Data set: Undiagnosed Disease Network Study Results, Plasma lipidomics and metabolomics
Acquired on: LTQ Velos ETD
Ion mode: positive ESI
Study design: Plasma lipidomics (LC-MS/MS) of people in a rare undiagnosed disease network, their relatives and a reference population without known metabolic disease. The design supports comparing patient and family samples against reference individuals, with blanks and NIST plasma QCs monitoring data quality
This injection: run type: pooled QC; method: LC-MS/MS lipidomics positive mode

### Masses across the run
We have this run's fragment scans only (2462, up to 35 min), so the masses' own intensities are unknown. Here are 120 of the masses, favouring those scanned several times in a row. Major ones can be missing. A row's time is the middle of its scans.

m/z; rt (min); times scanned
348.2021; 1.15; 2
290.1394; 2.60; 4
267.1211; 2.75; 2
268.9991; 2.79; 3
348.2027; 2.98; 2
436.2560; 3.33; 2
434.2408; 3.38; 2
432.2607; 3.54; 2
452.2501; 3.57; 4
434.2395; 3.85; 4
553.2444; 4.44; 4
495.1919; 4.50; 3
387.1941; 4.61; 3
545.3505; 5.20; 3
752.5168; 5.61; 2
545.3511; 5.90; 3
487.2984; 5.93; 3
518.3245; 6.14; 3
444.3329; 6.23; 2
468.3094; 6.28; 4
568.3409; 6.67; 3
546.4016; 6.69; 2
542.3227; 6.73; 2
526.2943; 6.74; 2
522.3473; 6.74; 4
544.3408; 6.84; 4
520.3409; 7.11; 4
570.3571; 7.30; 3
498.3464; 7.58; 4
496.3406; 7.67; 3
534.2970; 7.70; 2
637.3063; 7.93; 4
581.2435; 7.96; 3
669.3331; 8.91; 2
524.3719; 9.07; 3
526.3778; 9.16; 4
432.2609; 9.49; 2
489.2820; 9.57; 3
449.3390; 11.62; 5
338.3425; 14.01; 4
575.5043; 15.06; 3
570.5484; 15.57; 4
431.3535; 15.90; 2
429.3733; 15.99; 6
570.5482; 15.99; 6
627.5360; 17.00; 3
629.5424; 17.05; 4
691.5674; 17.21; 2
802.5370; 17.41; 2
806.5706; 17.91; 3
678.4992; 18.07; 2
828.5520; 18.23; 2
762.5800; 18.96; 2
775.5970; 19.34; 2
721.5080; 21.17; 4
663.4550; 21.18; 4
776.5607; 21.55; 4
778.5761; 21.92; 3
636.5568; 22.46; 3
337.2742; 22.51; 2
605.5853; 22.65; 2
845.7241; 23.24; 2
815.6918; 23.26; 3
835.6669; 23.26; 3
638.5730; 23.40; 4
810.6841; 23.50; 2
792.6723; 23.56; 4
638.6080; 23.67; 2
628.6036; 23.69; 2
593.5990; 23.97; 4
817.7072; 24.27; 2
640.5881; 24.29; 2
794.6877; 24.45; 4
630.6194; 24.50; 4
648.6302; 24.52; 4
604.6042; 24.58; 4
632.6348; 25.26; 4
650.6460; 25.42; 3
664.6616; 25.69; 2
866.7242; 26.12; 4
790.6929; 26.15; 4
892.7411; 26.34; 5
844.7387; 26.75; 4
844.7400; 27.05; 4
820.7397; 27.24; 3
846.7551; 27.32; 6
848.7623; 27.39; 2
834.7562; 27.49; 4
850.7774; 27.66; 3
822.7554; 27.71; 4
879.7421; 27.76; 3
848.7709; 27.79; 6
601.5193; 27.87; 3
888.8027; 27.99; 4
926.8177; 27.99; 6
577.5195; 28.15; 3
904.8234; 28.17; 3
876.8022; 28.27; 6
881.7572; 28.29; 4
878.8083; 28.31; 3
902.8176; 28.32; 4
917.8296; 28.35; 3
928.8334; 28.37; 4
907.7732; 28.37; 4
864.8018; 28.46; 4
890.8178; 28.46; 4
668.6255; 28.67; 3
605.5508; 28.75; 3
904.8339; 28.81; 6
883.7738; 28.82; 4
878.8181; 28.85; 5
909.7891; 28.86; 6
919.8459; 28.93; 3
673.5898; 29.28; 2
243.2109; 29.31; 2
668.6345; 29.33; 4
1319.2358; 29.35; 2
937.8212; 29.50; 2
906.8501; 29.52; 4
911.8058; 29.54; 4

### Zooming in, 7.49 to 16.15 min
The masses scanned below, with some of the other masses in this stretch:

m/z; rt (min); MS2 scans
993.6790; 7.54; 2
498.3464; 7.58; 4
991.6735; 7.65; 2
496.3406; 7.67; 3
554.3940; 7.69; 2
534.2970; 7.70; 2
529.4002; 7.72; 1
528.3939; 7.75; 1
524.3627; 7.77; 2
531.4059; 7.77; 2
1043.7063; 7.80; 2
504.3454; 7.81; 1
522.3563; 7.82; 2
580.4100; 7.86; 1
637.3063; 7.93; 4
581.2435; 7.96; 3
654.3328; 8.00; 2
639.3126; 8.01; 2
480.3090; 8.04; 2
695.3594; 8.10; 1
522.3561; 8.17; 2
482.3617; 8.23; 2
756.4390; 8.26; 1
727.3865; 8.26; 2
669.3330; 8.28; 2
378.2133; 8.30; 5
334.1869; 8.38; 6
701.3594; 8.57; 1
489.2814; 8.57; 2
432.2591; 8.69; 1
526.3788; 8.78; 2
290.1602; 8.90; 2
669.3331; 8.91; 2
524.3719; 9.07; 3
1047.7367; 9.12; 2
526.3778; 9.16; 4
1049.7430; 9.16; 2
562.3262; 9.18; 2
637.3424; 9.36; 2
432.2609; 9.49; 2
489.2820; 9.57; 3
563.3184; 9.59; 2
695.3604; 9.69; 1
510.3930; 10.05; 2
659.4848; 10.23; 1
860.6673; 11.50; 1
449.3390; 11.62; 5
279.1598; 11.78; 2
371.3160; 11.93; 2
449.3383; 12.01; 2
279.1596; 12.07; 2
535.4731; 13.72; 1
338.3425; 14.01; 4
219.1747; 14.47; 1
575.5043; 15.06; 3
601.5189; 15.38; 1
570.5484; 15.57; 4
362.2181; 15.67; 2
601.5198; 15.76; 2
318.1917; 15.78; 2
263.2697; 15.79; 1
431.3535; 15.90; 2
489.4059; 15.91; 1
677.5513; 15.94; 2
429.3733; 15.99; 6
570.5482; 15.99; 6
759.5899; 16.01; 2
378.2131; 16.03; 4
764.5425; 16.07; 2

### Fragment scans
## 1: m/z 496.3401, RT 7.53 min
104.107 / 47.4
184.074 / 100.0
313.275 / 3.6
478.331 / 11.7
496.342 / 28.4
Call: lysophosphatidylcholine; LPC 16:0; C24H50NO7P; [M+H]+.
Annotated peaks:
- 496.342 = C24H51NO7P+ precursor
- 478.331 = C24H49NO6P+ loss of H2O
- 184.074 = C5H15NO4P+
- 104.107 = C5H14NO+

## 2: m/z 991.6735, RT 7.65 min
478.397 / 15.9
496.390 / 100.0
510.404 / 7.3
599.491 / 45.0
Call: Comes out with scan 1, and the two masses fit one molecule, C24H50NO7P, as [M+H]+ there and [2M+H]+ here. That would make the ion C48H101N2O14P2+.

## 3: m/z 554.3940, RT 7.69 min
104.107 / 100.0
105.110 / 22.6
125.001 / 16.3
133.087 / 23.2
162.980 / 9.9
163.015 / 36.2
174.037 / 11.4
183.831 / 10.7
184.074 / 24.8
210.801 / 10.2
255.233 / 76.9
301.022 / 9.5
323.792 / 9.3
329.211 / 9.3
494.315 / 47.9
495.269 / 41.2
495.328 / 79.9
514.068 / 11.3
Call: Best ion formula, uncertain: C26H57N3O7P+. A better scan would help confirm this. (p = 0.70).
Annotated peaks:
- 255.233 = C16H31O2+
- 184.074 = C5H15NO4P+
- 163.015 = C5H8O4P+
- 162.980 = C4H4O5P+
- 125.001 = C2H6O4P+
- 104.107 = C5H14NO+

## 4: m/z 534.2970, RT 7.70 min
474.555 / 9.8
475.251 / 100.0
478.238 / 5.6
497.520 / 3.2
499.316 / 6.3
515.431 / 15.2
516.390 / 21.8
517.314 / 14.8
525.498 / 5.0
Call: Comes out with scan 1, and the two masses fit one molecule, C24H50NO7P, as [M+H]+ there and [M+K]+ here. The ion is then C24H50KNO7P+.

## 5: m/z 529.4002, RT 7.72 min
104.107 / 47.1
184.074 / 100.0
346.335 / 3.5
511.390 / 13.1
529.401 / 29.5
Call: Formula candidates: C32H53N2O4+, score 0.77; C25H58N2O7P+, score 0.20. Top candidate: [M+H]+ of C32H52N2O4. Assuming C32H53N2O4+: fragment formulas: 511.390 C32H51N2O3+, 104.107 C5H14NO+. Neutral losses: H2O to 511.390.

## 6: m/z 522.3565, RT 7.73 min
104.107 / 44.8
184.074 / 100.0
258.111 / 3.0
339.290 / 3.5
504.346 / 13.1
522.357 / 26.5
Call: lysophosphatidylcholine; LPC 18:1; C26H52NO7P; [M+H]+.
Annotated peaks:
- 522.357 = C26H53NO7P+ precursor
- 504.346 = C26H51NO6P+ loss of H2O
- 184.074 = C5H15NO4P+
- 104.107 = C5H14NO+

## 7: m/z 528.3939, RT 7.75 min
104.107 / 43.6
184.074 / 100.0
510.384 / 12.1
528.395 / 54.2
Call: Neutral losses: H2O to 510.384. Small ions: 104.107 C5H14NO+. Commonly read as 104.107 (choline), though other structures fit.

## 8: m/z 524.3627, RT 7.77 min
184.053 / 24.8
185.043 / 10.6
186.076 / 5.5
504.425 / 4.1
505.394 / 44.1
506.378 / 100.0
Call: Ion formula C26H53NO7P+; adduct and structure open. The selected precursor is its M+2 isotope peak.

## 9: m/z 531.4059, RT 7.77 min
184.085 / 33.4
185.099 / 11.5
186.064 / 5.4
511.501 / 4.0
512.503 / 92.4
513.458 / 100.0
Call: Best ion formula, uncertain: C33H55O5+. A better scan would help confirm this. Much of the strong signal is not assigned to this ion.

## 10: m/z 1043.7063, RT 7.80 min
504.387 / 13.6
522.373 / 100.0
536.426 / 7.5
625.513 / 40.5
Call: Appears at about the same time as scan 6, and together they fit one molecule, C26H52NO7P, as [M+H]+ there and [2M+H]+ here. The ion is then C52H105N2O14P2+.

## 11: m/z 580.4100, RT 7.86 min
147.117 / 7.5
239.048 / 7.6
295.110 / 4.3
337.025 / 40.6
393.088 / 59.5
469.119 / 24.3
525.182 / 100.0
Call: Best ion formula, uncertain: C28H59N3O7P+. A better scan would help confirm this. Much of the strong signal is not assigned to this ion.

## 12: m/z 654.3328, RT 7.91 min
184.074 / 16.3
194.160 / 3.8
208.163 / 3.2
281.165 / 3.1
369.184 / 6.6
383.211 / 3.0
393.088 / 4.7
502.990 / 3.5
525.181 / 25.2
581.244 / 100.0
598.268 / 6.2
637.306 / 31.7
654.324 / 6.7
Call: Best ion formula, uncertain: C33H54NO8P2+. (p = 0.58).
Possible structures for C33H50O8P2 [M+NH4]+ (probability):
- 0.33 CC(C)(C)c1ccc(OP2(=O)OCC3(CO2)COP(=O)(Oc2ccc(C(C)(C)C)cc2C(C)(C)C)OC3)c(C(C)(C)C)c1
- 0.67 none of these
Annotated peaks:
- 637.306 = C33H51O8P2+ loss of NH3
- 581.244 = C29H43O8P2+ loss of C4H11N
- 525.181 = C25H35O8P2+ loss of C8H19N
- 393.088 = C15H23O8P2+
- 369.184 = C19H30O5P+
- 184.074 = C5H15NO4P+

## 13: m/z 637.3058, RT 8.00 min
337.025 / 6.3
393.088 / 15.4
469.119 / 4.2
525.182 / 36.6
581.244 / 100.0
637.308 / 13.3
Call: Best ion formula, uncertain: C33H51O8P2+. This ion alone may not settle the call. (p = 0.68).
Annotated peaks:
- 637.308 = C33H51O8P2+ precursor
- 581.244 = C29H43O8P2+ loss of C4H8
- 525.182 = C25H35O8P2+ loss of C8H16
- 469.119 = C21H27O8P2+ loss of C12H24
- 393.088 = C15H23O8P2+
- 337.025 = C11H15O8P2+

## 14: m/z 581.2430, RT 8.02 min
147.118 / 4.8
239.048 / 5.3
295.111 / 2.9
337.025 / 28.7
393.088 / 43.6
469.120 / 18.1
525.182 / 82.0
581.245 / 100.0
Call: Formula candidates: C29H43O8P2+, score 0.13. Neutral losses: C4H8 to 525.182. Small ions: 147.118 C11H15+.

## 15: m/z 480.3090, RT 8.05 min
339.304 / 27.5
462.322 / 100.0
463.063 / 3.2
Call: Best ion formula, uncertain: C23H47NO7P+. Much of the strong signal is not assigned to this ion.

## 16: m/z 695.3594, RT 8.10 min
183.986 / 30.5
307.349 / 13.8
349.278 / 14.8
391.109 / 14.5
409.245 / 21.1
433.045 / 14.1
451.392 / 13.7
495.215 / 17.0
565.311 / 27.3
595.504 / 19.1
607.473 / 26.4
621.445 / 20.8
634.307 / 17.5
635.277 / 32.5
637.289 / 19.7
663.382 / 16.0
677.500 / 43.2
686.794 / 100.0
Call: Best ion formula, uncertain: C35H57N2O8P2+. This ion alone may not settle the call.

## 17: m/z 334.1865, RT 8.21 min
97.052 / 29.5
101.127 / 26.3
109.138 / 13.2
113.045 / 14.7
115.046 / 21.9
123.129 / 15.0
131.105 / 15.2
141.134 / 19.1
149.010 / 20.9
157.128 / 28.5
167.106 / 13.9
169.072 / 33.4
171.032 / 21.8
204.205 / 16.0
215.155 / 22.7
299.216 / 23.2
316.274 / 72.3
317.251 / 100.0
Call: Not annotated.

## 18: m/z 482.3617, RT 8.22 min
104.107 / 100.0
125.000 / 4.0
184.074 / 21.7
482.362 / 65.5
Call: Probably LPC O-16:0, C24H52NO6P, as [M+H]+. (p = 0.84).
Annotated peaks:
- 482.362 = C24H53NO6P+ precursor
- 184.074 = C5H15NO4P+
- 125.000 = C2H6O4P+
- 104.107 = C5H14NO+

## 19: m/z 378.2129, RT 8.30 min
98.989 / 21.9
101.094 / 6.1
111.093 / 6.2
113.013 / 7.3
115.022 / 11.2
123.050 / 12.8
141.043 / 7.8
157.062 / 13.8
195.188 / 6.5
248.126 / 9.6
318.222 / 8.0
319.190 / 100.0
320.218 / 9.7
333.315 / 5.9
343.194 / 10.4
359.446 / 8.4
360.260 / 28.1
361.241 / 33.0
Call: Small ions: 157.062 C6H9N2O3+, 111.093 C6H11N2+.

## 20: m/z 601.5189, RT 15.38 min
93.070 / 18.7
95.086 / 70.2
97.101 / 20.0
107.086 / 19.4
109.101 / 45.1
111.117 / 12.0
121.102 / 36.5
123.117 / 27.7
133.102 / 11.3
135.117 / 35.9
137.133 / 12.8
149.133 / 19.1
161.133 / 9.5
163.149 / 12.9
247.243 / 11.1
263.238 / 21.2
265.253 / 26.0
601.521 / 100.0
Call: Likely formula C39H70O5 ([M+H-H2O]+, ion C39H69O4+). (p = 0.84).
Annotated peaks:
- 601.521 = C39H69O4+ precursor
- 265.253 = C18H33O+
- 263.238 = C18H31O+
- 247.243 = C18H31+
- 163.149 = C12H19+
- 161.133 = C12H17+
- 149.133 = C11H17+
- 137.133 = C10H17+
- 135.117 = C10H15+
- 133.102 = C10H13+
- 123.117 = C9H15+
- 121.102 = C9H13+
- 111.117 = C8H15+
- 109.101 = C8H13+
- 107.086 = C8H11+
- 97.101 = C7H13+
- 95.086 = C7H11+
- 93.070 = C7H9+

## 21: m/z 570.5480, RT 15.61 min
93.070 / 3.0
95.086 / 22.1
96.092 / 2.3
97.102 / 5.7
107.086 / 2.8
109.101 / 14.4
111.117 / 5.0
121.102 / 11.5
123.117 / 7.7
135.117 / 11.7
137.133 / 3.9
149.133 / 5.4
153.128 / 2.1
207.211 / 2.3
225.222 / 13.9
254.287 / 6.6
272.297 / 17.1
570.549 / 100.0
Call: Small ions: 153.128 C10H17O+, 149.133 C11H17+, 137.133 C10H17+, 135.117 C10H15+, 123.117 C9H15+, 121.102 C9H13+, 111.117 C8H15+, 109.101 C8H13+, 107.086 C8H11+, 97.102 C7H13+, 95.086 C7H11+, 93.070 C7H9+.

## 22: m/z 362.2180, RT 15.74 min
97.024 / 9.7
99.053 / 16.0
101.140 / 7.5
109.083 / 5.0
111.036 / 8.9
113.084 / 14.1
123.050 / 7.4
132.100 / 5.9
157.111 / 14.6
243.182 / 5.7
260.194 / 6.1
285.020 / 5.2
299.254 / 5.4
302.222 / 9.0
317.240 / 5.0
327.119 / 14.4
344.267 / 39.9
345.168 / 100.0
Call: Ion formula C17H32NO7+; adduct and structure open. A better scan would help confirm this.

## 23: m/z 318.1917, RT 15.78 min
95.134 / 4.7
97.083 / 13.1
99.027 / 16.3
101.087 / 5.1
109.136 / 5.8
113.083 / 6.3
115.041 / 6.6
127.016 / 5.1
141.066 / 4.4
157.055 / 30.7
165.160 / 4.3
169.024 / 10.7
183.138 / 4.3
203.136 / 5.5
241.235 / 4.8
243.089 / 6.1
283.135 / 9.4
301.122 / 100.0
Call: Ion formula C15H28NO6+; adduct and structure open. A better scan would help confirm this. Much of the strong signal is not assigned to this ion.

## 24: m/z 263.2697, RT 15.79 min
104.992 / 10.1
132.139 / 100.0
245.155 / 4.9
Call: Best ion formula, uncertain: C14H35N2O2+. (p = 0.74).
Annotated peaks:
- 132.139 = C7H18NO+ loss of C7H17NO

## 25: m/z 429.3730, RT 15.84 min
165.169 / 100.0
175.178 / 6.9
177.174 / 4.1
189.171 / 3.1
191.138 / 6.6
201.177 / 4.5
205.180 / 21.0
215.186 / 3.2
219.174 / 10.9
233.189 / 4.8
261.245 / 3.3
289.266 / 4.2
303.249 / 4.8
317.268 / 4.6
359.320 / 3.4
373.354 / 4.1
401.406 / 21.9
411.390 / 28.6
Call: Ion formula C29H49O2+; adduct and structure open. A better scan would help confirm this. Much of the strong signal is not assigned to this ion.

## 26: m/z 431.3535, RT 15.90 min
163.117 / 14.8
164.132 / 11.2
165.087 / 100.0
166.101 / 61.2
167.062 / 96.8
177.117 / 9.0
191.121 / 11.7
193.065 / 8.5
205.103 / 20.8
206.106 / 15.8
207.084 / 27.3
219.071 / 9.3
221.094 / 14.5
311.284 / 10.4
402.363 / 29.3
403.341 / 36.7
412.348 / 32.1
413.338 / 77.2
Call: Best ion formula, uncertain: C28H47O3+. A better scan would help confirm this. Much of the strong signal is not assigned to this ion.

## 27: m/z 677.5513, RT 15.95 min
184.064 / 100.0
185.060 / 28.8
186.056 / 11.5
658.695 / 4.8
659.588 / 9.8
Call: Best ion formula, uncertain: C37H76N2O6P+. The selected precursor is its M+2 isotope peak.

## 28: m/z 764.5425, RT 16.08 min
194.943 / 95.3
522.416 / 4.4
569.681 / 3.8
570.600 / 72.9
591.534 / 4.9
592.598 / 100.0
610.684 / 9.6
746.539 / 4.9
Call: Best ion formula, uncertain: C40H79NO10P+. A better scan would help confirm this.

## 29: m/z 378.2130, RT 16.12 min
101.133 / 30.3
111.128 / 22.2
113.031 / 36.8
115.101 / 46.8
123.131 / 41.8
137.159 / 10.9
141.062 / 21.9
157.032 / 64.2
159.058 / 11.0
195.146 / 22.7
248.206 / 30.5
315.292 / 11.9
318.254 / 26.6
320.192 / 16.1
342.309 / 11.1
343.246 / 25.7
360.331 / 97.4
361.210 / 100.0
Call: Best ion formula, uncertain: C17H32NO8+. A better scan would help confirm this.

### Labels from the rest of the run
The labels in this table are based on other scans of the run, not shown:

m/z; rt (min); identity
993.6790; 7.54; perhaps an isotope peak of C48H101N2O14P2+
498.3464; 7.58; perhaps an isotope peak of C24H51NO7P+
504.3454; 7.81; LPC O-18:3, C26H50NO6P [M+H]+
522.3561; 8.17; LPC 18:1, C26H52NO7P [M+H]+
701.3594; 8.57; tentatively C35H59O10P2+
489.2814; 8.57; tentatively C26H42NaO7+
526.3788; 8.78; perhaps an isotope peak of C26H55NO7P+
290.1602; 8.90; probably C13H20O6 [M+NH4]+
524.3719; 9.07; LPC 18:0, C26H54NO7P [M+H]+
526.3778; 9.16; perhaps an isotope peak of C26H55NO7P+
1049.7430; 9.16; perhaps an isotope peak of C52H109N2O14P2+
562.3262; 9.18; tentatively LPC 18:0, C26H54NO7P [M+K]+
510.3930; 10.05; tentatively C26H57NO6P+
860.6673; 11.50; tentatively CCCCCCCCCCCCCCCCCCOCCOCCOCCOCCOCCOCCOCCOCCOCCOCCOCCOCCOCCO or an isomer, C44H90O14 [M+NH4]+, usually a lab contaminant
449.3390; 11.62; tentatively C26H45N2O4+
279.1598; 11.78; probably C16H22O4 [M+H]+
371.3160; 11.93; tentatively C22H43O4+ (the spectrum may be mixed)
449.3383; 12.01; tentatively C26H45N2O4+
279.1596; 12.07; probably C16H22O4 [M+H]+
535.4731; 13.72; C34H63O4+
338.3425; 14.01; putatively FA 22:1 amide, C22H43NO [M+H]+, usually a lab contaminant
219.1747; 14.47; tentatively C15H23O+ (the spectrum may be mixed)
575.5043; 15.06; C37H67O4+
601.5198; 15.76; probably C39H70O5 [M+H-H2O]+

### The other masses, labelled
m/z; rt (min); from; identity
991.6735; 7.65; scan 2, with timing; probably [2M+H]+ of the molecule that gives 496.3406 (LPC 16:0)
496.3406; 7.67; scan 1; LPC 16:0, C24H50NO7P [M+H]+
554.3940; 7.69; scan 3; tentatively C26H57N3O7P+
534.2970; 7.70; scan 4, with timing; probably [M+K]+ of the molecule that gives 496.3406 (LPC 16:0)
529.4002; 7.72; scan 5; unassigned
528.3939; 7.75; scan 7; unassigned
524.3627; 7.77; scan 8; perhaps an isotope peak of C26H53NO7P+
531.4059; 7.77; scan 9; tentatively C33H55O5+ (the spectrum may be mixed)
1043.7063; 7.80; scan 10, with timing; probably [2M+H]+ of the molecule that gives 522.3563 (LPC 18:1)
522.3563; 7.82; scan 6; LPC 18:1, C26H52NO7P [M+H]+
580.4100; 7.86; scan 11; tentatively C28H59N3O7P+ (the spectrum may be mixed)
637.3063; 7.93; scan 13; tentatively C33H51O8P2+
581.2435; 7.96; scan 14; unassigned
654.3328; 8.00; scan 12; tentatively C33H54NO8P2+
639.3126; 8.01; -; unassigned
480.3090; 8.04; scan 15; tentatively C23H47NO7P+ (the spectrum may be mixed)
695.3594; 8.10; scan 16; tentatively C35H57N2O8P2+
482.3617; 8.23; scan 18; likely LPC O-16:0, C24H52NO6P [M+H]+
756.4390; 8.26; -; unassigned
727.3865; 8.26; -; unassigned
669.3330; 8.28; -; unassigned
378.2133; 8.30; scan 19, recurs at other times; unassigned (perhaps background, or a peak's tail)
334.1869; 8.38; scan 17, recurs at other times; unassigned (perhaps background, or a peak's tail)
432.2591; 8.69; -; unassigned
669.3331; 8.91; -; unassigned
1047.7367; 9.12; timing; probably [2M+H]+ of the molecule that gives 524.3719 (LPC 18:0)
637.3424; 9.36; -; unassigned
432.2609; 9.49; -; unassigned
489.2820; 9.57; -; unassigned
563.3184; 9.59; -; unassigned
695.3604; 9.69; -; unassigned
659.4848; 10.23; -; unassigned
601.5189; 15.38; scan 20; probably C39H70O5 [M+H-H2O]+
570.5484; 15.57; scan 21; unassigned
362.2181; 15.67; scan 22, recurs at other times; probably C17H32NO7+ (perhaps background, or a peak's tail)
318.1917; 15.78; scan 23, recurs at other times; probably C15H28NO6+ (the spectrum may be mixed) (perhaps background, or a peak's tail)
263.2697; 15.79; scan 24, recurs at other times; tentatively C14H35N2O2+ (perhaps background, or a peak's tail)
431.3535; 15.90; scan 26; tentatively C28H47O3+ (the spectrum may be mixed)
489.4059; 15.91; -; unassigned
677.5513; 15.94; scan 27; perhaps an isotope peak of C37H76N2O6P+
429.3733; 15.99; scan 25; probably C29H49O2+ (the spectrum may be mixed)
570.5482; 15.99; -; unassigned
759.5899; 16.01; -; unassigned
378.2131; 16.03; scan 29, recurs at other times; tentatively C17H32NO8+ (perhaps background, or a peak's tail)
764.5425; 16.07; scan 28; tentatively C40H79NO10P+

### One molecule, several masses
- At 7.67 min, 3 masses probably come from one molecule, LPC 16:0 (C24H50NO7P): 496.3406 [M+H]+, 534.2970 [M+K]+ and 991.6735 [2M+H]+.
- At 7.82 min, 2 masses probably come from one molecule, LPC 18:1 (C26H52NO7P): 522.3563 [M+H]+ and 1043.7063 [2M+H]+.
- At 9.07 min, 2 masses probably come from one molecule, LPC 18:0 (C26H54NO7P): 524.3719 [M+H]+ and 1047.7367 [2M+H]+.